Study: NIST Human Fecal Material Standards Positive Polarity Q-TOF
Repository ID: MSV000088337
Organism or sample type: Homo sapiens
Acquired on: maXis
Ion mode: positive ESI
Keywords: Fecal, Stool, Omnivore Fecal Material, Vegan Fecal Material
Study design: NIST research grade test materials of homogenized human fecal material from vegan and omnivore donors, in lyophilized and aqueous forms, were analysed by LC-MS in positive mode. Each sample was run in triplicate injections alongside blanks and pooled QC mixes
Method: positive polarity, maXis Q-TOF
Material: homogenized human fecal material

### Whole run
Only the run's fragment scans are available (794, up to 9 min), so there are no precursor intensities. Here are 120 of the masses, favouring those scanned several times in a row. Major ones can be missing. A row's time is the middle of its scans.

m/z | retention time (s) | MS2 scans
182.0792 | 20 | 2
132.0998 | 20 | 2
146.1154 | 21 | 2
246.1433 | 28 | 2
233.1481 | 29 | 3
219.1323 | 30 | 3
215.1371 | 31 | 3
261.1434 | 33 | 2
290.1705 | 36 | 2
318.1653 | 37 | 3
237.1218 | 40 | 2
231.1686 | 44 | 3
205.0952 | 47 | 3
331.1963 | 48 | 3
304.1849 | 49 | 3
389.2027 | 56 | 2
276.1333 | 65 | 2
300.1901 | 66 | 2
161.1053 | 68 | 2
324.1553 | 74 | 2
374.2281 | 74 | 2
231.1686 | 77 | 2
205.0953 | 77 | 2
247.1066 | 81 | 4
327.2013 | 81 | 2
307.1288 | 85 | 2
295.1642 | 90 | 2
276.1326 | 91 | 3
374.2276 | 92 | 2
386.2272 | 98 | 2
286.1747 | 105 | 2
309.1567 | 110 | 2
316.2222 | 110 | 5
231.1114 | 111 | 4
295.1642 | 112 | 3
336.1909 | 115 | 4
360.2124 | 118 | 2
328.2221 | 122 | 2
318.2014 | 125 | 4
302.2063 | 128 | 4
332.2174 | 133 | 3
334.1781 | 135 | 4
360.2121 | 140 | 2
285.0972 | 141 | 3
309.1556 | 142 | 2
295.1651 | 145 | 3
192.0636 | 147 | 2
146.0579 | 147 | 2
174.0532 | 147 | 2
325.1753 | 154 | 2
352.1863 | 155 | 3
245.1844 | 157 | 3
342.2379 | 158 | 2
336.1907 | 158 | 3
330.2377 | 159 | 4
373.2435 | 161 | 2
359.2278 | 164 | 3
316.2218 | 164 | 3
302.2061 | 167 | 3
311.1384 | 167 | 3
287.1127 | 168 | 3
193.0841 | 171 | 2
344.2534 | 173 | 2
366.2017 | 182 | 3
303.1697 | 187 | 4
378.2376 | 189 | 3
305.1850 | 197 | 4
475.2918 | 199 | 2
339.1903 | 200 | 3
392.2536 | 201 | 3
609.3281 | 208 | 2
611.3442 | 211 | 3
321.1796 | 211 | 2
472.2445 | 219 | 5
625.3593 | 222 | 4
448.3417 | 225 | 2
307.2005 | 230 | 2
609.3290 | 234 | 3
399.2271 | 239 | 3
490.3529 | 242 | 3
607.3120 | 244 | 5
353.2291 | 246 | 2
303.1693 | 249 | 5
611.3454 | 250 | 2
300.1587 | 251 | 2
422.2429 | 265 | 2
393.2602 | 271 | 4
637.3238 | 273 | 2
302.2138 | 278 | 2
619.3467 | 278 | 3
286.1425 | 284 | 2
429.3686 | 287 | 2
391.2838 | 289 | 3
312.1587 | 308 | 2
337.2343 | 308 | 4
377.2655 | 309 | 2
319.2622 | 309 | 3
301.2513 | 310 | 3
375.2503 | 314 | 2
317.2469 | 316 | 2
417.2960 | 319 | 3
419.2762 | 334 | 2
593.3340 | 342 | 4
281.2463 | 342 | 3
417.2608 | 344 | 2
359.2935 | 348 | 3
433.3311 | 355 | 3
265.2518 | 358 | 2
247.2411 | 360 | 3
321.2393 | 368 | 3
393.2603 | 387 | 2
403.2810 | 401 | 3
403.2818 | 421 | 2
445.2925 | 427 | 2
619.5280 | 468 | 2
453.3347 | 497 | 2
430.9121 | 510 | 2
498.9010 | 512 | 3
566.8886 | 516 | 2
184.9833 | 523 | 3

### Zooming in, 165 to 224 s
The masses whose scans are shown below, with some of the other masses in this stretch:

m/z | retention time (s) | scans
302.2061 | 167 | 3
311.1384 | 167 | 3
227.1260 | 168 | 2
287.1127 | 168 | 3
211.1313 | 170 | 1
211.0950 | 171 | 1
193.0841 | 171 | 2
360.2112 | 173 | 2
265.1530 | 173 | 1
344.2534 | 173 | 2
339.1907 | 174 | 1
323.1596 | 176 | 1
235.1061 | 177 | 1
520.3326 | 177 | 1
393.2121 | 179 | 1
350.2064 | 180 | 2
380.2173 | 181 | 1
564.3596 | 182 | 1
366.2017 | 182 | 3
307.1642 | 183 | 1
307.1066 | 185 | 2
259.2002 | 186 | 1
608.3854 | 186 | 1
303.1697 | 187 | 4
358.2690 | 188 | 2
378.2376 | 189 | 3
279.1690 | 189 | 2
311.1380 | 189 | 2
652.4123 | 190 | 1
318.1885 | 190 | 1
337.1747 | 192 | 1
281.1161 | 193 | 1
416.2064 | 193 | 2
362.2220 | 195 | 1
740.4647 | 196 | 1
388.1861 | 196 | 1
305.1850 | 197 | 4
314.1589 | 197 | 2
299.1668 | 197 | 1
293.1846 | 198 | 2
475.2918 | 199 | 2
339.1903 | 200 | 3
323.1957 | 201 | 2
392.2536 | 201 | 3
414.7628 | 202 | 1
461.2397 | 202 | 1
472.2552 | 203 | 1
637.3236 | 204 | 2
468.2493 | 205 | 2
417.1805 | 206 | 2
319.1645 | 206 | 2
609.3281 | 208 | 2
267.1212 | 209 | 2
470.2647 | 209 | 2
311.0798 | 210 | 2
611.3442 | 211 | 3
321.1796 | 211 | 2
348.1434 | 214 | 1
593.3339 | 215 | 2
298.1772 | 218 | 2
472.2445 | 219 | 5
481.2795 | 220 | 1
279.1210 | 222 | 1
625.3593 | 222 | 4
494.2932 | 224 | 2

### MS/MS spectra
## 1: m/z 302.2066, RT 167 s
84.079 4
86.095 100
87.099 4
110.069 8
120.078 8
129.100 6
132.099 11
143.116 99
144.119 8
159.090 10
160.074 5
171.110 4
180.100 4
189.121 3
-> C14H28N3O4+; most likely C14H27N3O4 as [M+H]+. No structure assigned. Confidence 0.96.
Assigned peaks: 86.095 C5H12N+ | 110.069 C5H8N3+ | 129.100 C6H13N2O+ | 132.099 C6H14NO2+ | 143.116 C7H15N2O+ | 159.090 C10H11N2+ | 160.074 C10H10NO+
Ranked candidates for C14H27N3O4 [M+H]+: Gly-Ile-Ile, CCC(C)C(NC(=O)C(NC(=O)CN)C(C)CC)C(=O)O, p=0.17 | Gly-Leu-Ile, CCC(C)C(NC(=O)C(CC(C)C)NC(=O)CN)C(=O)O, p=0.05 | Gly-Ile-Leu, CCC(C)C(NC(=O)CN)C(=O)NC(CC(C)C)C(=O)O, p=0.04 | none of these, p=0.74

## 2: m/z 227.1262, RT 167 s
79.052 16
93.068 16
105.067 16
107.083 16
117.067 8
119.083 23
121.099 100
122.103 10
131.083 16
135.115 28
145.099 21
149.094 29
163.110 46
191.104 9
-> C12H19O4+; most likely C12H18O4 as [M+H]+. No structure assigned. Confidence 0.92.
Assigned peaks: 79.052 C6H7+ | 93.068 C7H9+ | 105.067 C8H9+ | 107.083 C8H11+ | 117.067 C9H9+ | 119.083 C9H11+ | 121.099 C9H13+ | 131.083 C10H11+ | 135.115 C10H15+ | 145.099 C11H13+ | 149.094 C10H13O+ | 163.110 C11H15O+ | 191.104 C12H15O2+
Ranked candidates for C12H18O4 [M+H]+: 12-hydroxyjasmonic acid, O=C(O)CC1CCC(=O)C1CC=CCCO, p=0.16 | 5-[4-(5-oxooxolan-2-yl)butyl]oxolan-2-one, O=C1CCC(CCCCC2CCC(=O)O2)O1, p=0.10 | 3-(2-oxo-1-oxaspiro[4.5]decan-4-yl)propanoic acid, O=C(O)CCC1CC(=O)OC12CCCCC2, p=0.03 | none of these, p=0.71

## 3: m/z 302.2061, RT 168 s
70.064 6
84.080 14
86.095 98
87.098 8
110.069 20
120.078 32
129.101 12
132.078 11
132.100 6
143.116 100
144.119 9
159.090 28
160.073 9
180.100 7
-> C14H28N3O4+; most likely C14H27N3O4 as [M+H]+. No structure assigned. Confidence 0.96.
Assigned peaks: 70.064 C4H8N+ | 84.080 C5H10N+ | 86.095 C5H12N+ | 110.069 C5H8N3+ | 129.101 C6H13N2O+ | 132.078 C9H10N+ | 132.100 C6H14NO2+ | 143.116 C7H15N2O+ | 159.090 C10H11N2+ | 160.073 C10H10NO+

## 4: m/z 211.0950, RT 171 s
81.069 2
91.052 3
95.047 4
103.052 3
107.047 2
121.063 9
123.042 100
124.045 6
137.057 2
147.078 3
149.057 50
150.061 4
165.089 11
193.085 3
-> [M+H]+ of C11H14O4; best candidate, uncertain: O=C(O)CCCCc1cc(O)cc(O)c1. Confidence 0.59.
Assigned peaks: 95.047 C6H7O+ | 121.063 C8H9O+ | 123.042 C7H7O2+ | 149.057 C9H9O2+ | 165.089 C10H13O2+
Ranked candidates for C11H14O4 [M+H]+: O=C(O)CCCCc1cc(O)cc(O)c1, p=0.59 | 5-34DiHydroxyPhenylValeric acid, O=C(O)CCCCc1ccc(O)c(O)c1, p=0.06 | none of these, p=0.35

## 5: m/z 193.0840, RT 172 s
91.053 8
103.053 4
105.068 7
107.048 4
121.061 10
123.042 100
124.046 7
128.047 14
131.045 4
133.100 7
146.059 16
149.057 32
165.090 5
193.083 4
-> Comes out with scan 4, and together they fit one molecule, C11H14O4, as [M+H]+ there and [M+H-H2O]+ here. That would make the ion C11H13O3+.
Assigned peaks: 91.053 C7H7+ | 103.053 C8H7+ | 105.068 C8H9+ | 123.042 C7H7O2+ | 149.057 C9H9O2+ | 165.090 C10H13O2+ | 193.083 C11H13O3+ precursor

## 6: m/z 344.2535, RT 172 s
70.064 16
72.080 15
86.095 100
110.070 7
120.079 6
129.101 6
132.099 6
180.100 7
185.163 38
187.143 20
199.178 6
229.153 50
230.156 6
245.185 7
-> C17H34N3O4+; most likely C17H33N3O4 as [M+H]+. No structure assigned. Confidence 0.97. Likely class: Polypeptides.
Assigned peaks: 70.064 C4H8N+ | 72.080 C4H10N+ | 86.095 C5H12N+ | 110.070 C5H8N3+ | 129.101 C6H13N2O+ | 132.099 C6H14NO2+ | 180.100 C10H14NO2+ | 185.163 C10H21N2O+ | 187.143 C9H19N2O2+ | 199.178 C11H23N2O+ | 229.153 C11H21N2O3+ | 245.185 C12H25N2O3+

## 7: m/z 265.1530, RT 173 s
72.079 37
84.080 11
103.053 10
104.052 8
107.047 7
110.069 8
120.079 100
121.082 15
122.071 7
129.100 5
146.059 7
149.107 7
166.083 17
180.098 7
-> C14H21N2O3+; most likely C14H20N2O3 as [M+H]+. No structure assigned. Confidence 0.89. Likely class: Carboxylic acids and derivatives. A better scan would help confirm this.
Assigned peaks: 72.079 C4H10N+ | 84.080 C5H10N+ | 103.053 C8H7+ | 107.047 C7H7O+ | 129.100 C6H13N2O+ | 146.059 C9H8NO+ | 149.107 C9H13N2+ | 166.083 C9H12NO2+ | 180.098 C10H14NO2+
Ranked candidates for C14H20N2O3 [M+H]+: Valylphenylalanine, CC(C)C(N)C(=O)NC(Cc1ccccc1)C(=O)O, p=0.17 | none of these, p=0.83

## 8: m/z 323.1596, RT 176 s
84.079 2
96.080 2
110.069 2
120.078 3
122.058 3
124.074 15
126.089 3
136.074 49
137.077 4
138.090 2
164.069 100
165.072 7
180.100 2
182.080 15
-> Ion formula probably C16H23N2O5+. Confidence 0.51.
Assigned peaks: 124.074 C7H10NO+ | 136.074 C8H10NO+ | 164.069 C9H10NO2+ | 182.080 C9H12NO3+

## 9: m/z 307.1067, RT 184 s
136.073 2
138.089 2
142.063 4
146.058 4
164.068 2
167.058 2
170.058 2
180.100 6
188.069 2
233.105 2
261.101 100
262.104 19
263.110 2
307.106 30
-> C18H15N2O3+; most likely C18H14N2O3 as [M+H]+. No structure assigned. Confidence 0.92.
Assigned peaks: 261.101 C17H13N2O+ | 307.106 C18H15N2O3+ precursor

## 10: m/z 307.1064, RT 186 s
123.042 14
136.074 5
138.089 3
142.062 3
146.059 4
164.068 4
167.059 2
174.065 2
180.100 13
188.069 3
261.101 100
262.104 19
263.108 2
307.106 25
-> C18H15N2O3+; most likely C18H14N2O3 as [M+H]+. No structure assigned. Confidence 0.84.
Assigned peaks: 123.042 C7H7O2+ | 136.074 C8H10NO+ | 146.059 C9H8NO+ | 164.068 C9H10NO2+ | 261.101 C17H13N2O+ | 307.106 C18H15N2O3+ precursor

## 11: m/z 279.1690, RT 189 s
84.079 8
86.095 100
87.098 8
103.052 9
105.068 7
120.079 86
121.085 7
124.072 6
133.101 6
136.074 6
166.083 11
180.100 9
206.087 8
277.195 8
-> The ion is C15H23N2O3+. Confidence 1.00. Likely class: Carboxylic acids and derivatives. May be an in-source fragment.
Assigned peaks: 84.079 C5H10N+ | 86.095 C5H12N+ | 103.052 C8H7+ | 105.068 C8H9+ | 133.101 C10H13+ | 136.074 C8H10NO+ | 166.083 C9H12NO2+ | 180.100 C10H14NO2+

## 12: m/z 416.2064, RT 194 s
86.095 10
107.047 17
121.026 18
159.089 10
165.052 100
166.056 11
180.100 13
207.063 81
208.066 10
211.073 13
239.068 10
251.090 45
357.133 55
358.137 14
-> Ion formula probably C23H30NO6+. Confidence 0.55.
Assigned peaks: 86.095 C5H12N+ | 107.047 C7H7O+ | 121.026 C7H5O2+ | 165.052 C9H9O3+ | 180.100 C10H14NO2+ | 207.063 C11H11O4+ | 211.073 C14H11O2+ | 239.068 C15H11O3+ | 251.090 C13H15O5+ | 357.133 C20H21O6+

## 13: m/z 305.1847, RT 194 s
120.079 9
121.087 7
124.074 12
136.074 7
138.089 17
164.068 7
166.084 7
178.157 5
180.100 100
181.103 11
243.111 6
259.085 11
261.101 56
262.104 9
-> The ion is C17H25N2O3+. A better scan would help confirm this. Confidence 0.95.
Assigned peaks: 124.074 C7H10NO+ | 136.074 C8H10NO+ | 138.089 C8H12NO+ | 164.068 C9H10NO2+ | 166.084 C9H12NO2+ | 178.157 C12H20N+ | 180.100 C10H14NO2+ | 243.111 C14H15N2O2+

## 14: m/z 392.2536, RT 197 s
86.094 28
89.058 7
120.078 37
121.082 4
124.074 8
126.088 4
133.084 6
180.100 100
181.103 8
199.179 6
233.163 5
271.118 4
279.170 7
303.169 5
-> [M+H]+ of C21H33N3O4; a weak lead is Leu-Ile-Phe, CCC(C)C(NC(=O)C(N)CC(C)C)C(=O)NC(Cc1ccccc1)C(=O)O or something close to it. Confidence 0.51.
Assigned peaks: 86.094 C5H12N+ | 124.074 C7H10NO+ | 180.100 C10H14NO2+ | 199.179 C11H23N2O+ | 233.163 C14H21N2O+ | 303.169 C17H23N2O3+

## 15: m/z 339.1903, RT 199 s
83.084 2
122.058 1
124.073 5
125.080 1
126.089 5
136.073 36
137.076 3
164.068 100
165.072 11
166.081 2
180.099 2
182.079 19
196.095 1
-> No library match. Tentative formulas, best first: C17H27N2O5+ 0.43.

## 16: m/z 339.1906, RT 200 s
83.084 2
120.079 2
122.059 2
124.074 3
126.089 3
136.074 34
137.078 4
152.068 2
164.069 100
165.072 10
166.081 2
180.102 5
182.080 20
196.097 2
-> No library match. Tentative formulas, best first: C17H27N2O5+ 0.28.

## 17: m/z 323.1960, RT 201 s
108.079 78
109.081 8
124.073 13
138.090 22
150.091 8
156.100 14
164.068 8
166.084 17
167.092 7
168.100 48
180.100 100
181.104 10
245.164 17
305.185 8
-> Ion formula probably C17H27N2O4+. Confidence 0.64.
Assigned peaks: 108.079 C7H10N+ | 124.073 C7H10NO+ | 138.090 C8H12NO+ | 150.091 C9H12NO+ | 156.100 C8H14NO2+ | 164.068 C9H10NO2+ | 166.084 C9H12NO2+ | 168.100 C9H14NO2+ | 180.100 C10H14NO2+ | 245.164 C15H21N2O+ | 305.185 C17H25N2O3+

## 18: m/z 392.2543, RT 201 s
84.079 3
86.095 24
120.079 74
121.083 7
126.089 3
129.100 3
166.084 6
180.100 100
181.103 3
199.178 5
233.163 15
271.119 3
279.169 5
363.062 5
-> [M+H]+ of C21H33N3O4; a weak lead is Leu-Ile-Phe, CCC(C)C(NC(=O)C(N)CC(C)C)C(=O)NC(Cc1ccccc1)C(=O)O or something close to it. Confidence 0.51.
Assigned peaks: 86.095 C5H12N+ | 166.084 C9H12NO2+ | 180.100 C10H14NO2+ | 199.178 C11H23N2O+ | 233.163 C14H21N2O+

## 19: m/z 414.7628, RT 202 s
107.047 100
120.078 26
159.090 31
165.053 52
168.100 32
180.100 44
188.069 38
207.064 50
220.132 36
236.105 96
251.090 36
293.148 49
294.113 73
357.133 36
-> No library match. No confident formula.

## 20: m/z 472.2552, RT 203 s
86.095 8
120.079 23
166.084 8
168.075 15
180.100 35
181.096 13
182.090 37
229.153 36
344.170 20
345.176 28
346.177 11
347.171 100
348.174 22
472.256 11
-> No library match. No confident formula. Small ions: 86.095 C5H12N+.

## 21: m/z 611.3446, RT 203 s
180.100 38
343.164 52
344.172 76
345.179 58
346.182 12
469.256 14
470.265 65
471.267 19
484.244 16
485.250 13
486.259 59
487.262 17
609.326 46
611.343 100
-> C33H47N4O7+; most likely C33H46N4O7 as [M+H]+. No structure assigned. A better scan would help confirm this. Confidence 0.77.
Assigned peaks: 180.100 C10H14NO2+ | 344.172 C22H22N3O+ | 485.250 C28H37O7+ | 611.343 C33H47N4O7+ precursor

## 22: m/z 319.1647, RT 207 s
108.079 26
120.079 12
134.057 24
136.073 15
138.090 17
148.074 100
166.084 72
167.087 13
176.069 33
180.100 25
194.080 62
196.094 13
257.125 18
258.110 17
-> C17H23N2O4+; most likely C17H22N2O4 as [M+H]+. No structure assigned. Confidence 0.81.
Assigned peaks: 108.079 C7H10N+ | 134.057 C8H8NO+ | 136.073 C8H10NO+ | 138.090 C8H12NO+ | 148.074 C9H10NO+ | 166.084 C9H12NO2+ | 176.069 C10H10NO2+ | 180.100 C10H14NO2+ | 194.080 C10H12NO3+ | 196.094 C10H14NO3+ | 257.125 C15H17N2O2+ | 258.110 C15H16NO3+

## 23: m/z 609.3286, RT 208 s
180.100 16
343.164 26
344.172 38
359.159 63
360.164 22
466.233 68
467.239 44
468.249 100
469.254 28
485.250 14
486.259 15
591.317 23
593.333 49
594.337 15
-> C33H45N4O7+; most likely C33H44N4O7 as [M+H]+. No structure assigned. Confidence 0.92. Likely class: Tetrapyrroles and derivatives. A better scan would help confirm this.
Assigned peaks: 180.100 C10H14NO2+ | 344.172 C22H22N3O+ | 467.239 C28H35O6+ | 485.250 C28H37O7+ | 591.317 C33H43N4O6+

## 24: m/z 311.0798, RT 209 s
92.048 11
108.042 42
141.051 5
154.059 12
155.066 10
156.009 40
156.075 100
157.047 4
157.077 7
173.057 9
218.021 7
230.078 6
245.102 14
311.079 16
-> Likely Sulfadimethoxine, COc1cc(NS(=O)(=O)c2ccc(N)cc2)nc(OC)n1 (C12H14N4O4S, [M+H]+). Confidence 0.79. Likely class: Benzene and substituted derivatives.
Assigned peaks: 92.048 C6H6N+ from *c1ccc(N)cc1 | 108.042 C6H6NO+ | 154.059 C6H8N3O2+ from *Nc1cc(OC)nc(OC)n1 | 156.009 C6H6NO2S+ from *S(=O)(=O)c1ccc(N)cc1 | 156.075 C6H10N3O2+ from *Nc1cc(OC)nc(OC)n1 | 157.047 C7H9O4+ | 218.021 C6H8N3O4S+ from *S(=O)(=O)Nc1cc(OC)nc(OC)n1 | 245.102 C12H13N4O2+ | 311.079 C12H15N4O4S+ precursor
Ranked candidates for C12H14N4O4S [M+H]+: Sulfadimethoxine, COc1cc(NS(=O)(=O)c2ccc(N)cc2)nc(OC)n1, p=0.79 | sulphamoprine, COc1cc(OC)nc(NS(=O)(=O)c2ccc(N)cc2)n1, p=0.09 | Sulfadoxine, COc1ncnc(NS(=O)(=O)c2ccc(N)cc2)c1OC, p=0.05 | none of these, p=0.07

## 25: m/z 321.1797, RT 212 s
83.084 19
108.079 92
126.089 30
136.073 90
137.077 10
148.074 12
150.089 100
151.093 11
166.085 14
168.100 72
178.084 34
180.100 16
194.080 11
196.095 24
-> C17H25N2O4+; most likely C17H24N2O4 as [M+H]+. No structure assigned. Confidence 0.88.
Assigned peaks: 83.084 C6H11+ | 108.079 C7H10N+ | 126.089 C7H12NO+ | 136.073 C8H10NO+ | 148.074 C9H10NO+ | 150.089 C9H12NO+ | 166.085 C9H12NO2+ | 168.100 C9H14NO2+ | 178.084 C10H12NO2+ | 180.100 C10H14NO2+ | 194.080 C10H12NO3+ | 196.095 C10H14NO3+

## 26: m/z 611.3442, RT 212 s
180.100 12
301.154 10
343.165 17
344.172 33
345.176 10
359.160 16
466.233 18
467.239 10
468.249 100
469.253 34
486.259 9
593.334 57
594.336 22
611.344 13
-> Ion formula probably C33H47N4O7+. This ion alone may not settle the call. Confidence 0.77.
Assigned peaks: 180.100 C10H14NO2+ | 344.172 C22H22N3O+ | 467.239 C28H35O6+ | 593.334 C33H45N4O6+ | 611.344 C33H47N4O7+ precursor

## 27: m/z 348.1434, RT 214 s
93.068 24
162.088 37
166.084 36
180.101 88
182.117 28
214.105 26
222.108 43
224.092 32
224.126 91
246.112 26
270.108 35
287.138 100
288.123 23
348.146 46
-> Ion formula probably C18H22NO6+. Confidence 0.53.
Assigned peaks: 93.068 C7H9+ | 162.088 C10H12NO+ | 166.084 C9H12NO2+ | 180.101 C10H14NO2+ | 182.117 C10H16NO2+ | 214.105 C10H16NO4+ | 222.108 C12H16NO3+ | 224.126 C12H18NO3+ | 246.112 C14H16NO3+ | 270.108 C16H16NO3+ | 288.123 C16H18NO4+

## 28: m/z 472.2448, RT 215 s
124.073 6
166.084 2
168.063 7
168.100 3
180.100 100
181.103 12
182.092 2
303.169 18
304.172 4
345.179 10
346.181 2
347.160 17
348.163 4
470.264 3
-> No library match. Tentative formulas, best first: C23H39NO7P+ 0.25.

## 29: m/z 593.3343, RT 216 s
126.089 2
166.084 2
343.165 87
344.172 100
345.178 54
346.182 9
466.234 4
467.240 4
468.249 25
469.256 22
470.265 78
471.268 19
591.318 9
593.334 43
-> This mass peaks at the same time as that of scan 21, and together they fit one molecule, C33H46N4O7, as [M+H]+ there and [M+H-H2O]+ here. That would make the ion C33H45N4O6+.
Assigned peaks: 344.172 C22H22N3O+ | 469.256 C28H37O6+
Ranked candidates for C33H44N4O6 [M+H]+: CCC1=C(C)C(=O)NC1CC1=NC(=Cc2[nH]c(CC3NC(=O)C(CC)C3C)c(C)c2CCC(=O)O)C(CCC(=O)O)=C1C (in silico), p=0.10 | CCC=C(C)C(Cc1[nH]c(C=C2N=C(CC3NC(=O)C(C)=C3CC)C(C)=C2CCC(=O)O)c(CCC(=O)O)c1C)NC=O, p=0.03 | none of these, p=0.87

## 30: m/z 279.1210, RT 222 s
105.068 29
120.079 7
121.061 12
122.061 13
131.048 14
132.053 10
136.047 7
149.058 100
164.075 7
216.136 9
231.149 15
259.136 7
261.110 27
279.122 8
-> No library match. No confident formula. Mass differences fit H2O to 261.110.

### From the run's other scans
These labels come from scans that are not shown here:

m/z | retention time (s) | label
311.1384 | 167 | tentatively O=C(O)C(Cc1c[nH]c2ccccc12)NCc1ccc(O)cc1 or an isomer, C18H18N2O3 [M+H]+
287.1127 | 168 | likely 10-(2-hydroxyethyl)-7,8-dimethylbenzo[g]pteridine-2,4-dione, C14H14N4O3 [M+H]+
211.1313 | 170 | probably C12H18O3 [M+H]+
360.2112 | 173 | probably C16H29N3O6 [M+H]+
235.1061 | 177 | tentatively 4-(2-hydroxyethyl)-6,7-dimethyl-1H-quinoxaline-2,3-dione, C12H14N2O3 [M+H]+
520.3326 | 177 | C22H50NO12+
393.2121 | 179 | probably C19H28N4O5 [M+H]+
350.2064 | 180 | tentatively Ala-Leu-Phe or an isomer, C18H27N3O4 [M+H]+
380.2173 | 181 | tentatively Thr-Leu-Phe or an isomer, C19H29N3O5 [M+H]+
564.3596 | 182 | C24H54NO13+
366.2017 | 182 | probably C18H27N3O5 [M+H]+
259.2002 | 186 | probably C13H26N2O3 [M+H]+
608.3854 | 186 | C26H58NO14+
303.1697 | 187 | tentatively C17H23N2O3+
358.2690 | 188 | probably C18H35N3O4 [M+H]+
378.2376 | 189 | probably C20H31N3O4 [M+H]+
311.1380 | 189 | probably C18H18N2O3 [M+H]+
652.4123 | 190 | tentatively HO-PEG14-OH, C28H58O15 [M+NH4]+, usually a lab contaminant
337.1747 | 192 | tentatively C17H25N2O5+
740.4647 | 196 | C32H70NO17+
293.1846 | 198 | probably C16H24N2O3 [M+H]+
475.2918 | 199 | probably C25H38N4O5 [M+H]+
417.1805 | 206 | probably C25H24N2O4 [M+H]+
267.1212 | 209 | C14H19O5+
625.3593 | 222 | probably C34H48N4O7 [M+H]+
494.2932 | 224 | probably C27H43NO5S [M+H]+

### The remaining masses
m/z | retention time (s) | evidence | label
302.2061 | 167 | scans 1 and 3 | probably C14H27N3O4 [M+H]+
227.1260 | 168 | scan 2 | probably C12H18O4 [M+H]+
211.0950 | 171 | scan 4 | tentatively O=C(O)CCCCc1cc(O)cc(O)c1, C11H14O4 [M+H]+
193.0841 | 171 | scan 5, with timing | probably [M+H-H2O]+ of the molecule that gives 211.0950 (tentatively O=C(O)CCCCc1cc(O)cc(O)c1)
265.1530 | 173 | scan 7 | probably C14H20N2O3 [M+H]+
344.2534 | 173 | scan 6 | probably C17H33N3O4 [M+H]+
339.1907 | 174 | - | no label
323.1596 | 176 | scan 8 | tentatively C16H23N2O5+
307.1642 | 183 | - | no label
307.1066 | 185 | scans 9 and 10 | probably C18H14N2O3 [M+H]+
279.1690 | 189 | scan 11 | C15H23N2O3+
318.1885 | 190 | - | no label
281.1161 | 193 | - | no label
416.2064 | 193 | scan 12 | tentatively C23H30NO6+
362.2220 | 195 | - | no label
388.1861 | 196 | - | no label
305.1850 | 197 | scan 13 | probably C17H25N2O3+
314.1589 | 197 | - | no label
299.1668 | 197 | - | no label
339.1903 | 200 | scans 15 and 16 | no label
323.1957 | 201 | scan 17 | tentatively C17H27N2O4+
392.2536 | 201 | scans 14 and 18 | tentatively Leu-Ile-Phe or an isomer, C21H33N3O4 [M+H]+
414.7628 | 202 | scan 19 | no label
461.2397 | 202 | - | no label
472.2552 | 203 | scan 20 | no label
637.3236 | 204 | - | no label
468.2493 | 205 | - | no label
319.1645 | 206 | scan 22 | probably C17H22N2O4 [M+H]+
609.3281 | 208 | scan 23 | probably C33H44N4O7 [M+H]+
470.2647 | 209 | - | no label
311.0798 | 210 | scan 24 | likely Sulfadimethoxine, C12H14N4O4S [M+H]+, often an added standard
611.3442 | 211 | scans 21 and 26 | probably C33H46N4O7 [M+H]+
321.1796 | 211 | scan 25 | probably C17H24N2O4 [M+H]+
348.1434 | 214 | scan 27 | tentatively C18H22NO6+
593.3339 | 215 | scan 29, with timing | probably [M+H-H2O]+ of the molecule that gives 611.3442 (C33H46N4O7)
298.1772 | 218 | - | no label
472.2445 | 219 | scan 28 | no label
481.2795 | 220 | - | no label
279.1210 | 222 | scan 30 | no label

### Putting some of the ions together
- At 171 s, 2 masses probably come from one molecule, tentatively O=C(O)CCCCc1cc(O)cc(O)c1 (C11H14O4): 211.0950 [M+H]+ and 193.0841 [M+H-H2O]+.
- At 211 s, 2 masses probably come from one molecule, C33H46N4O7: 611.3442 [M+H]+ and 593.3339 [M+H-H2O]+.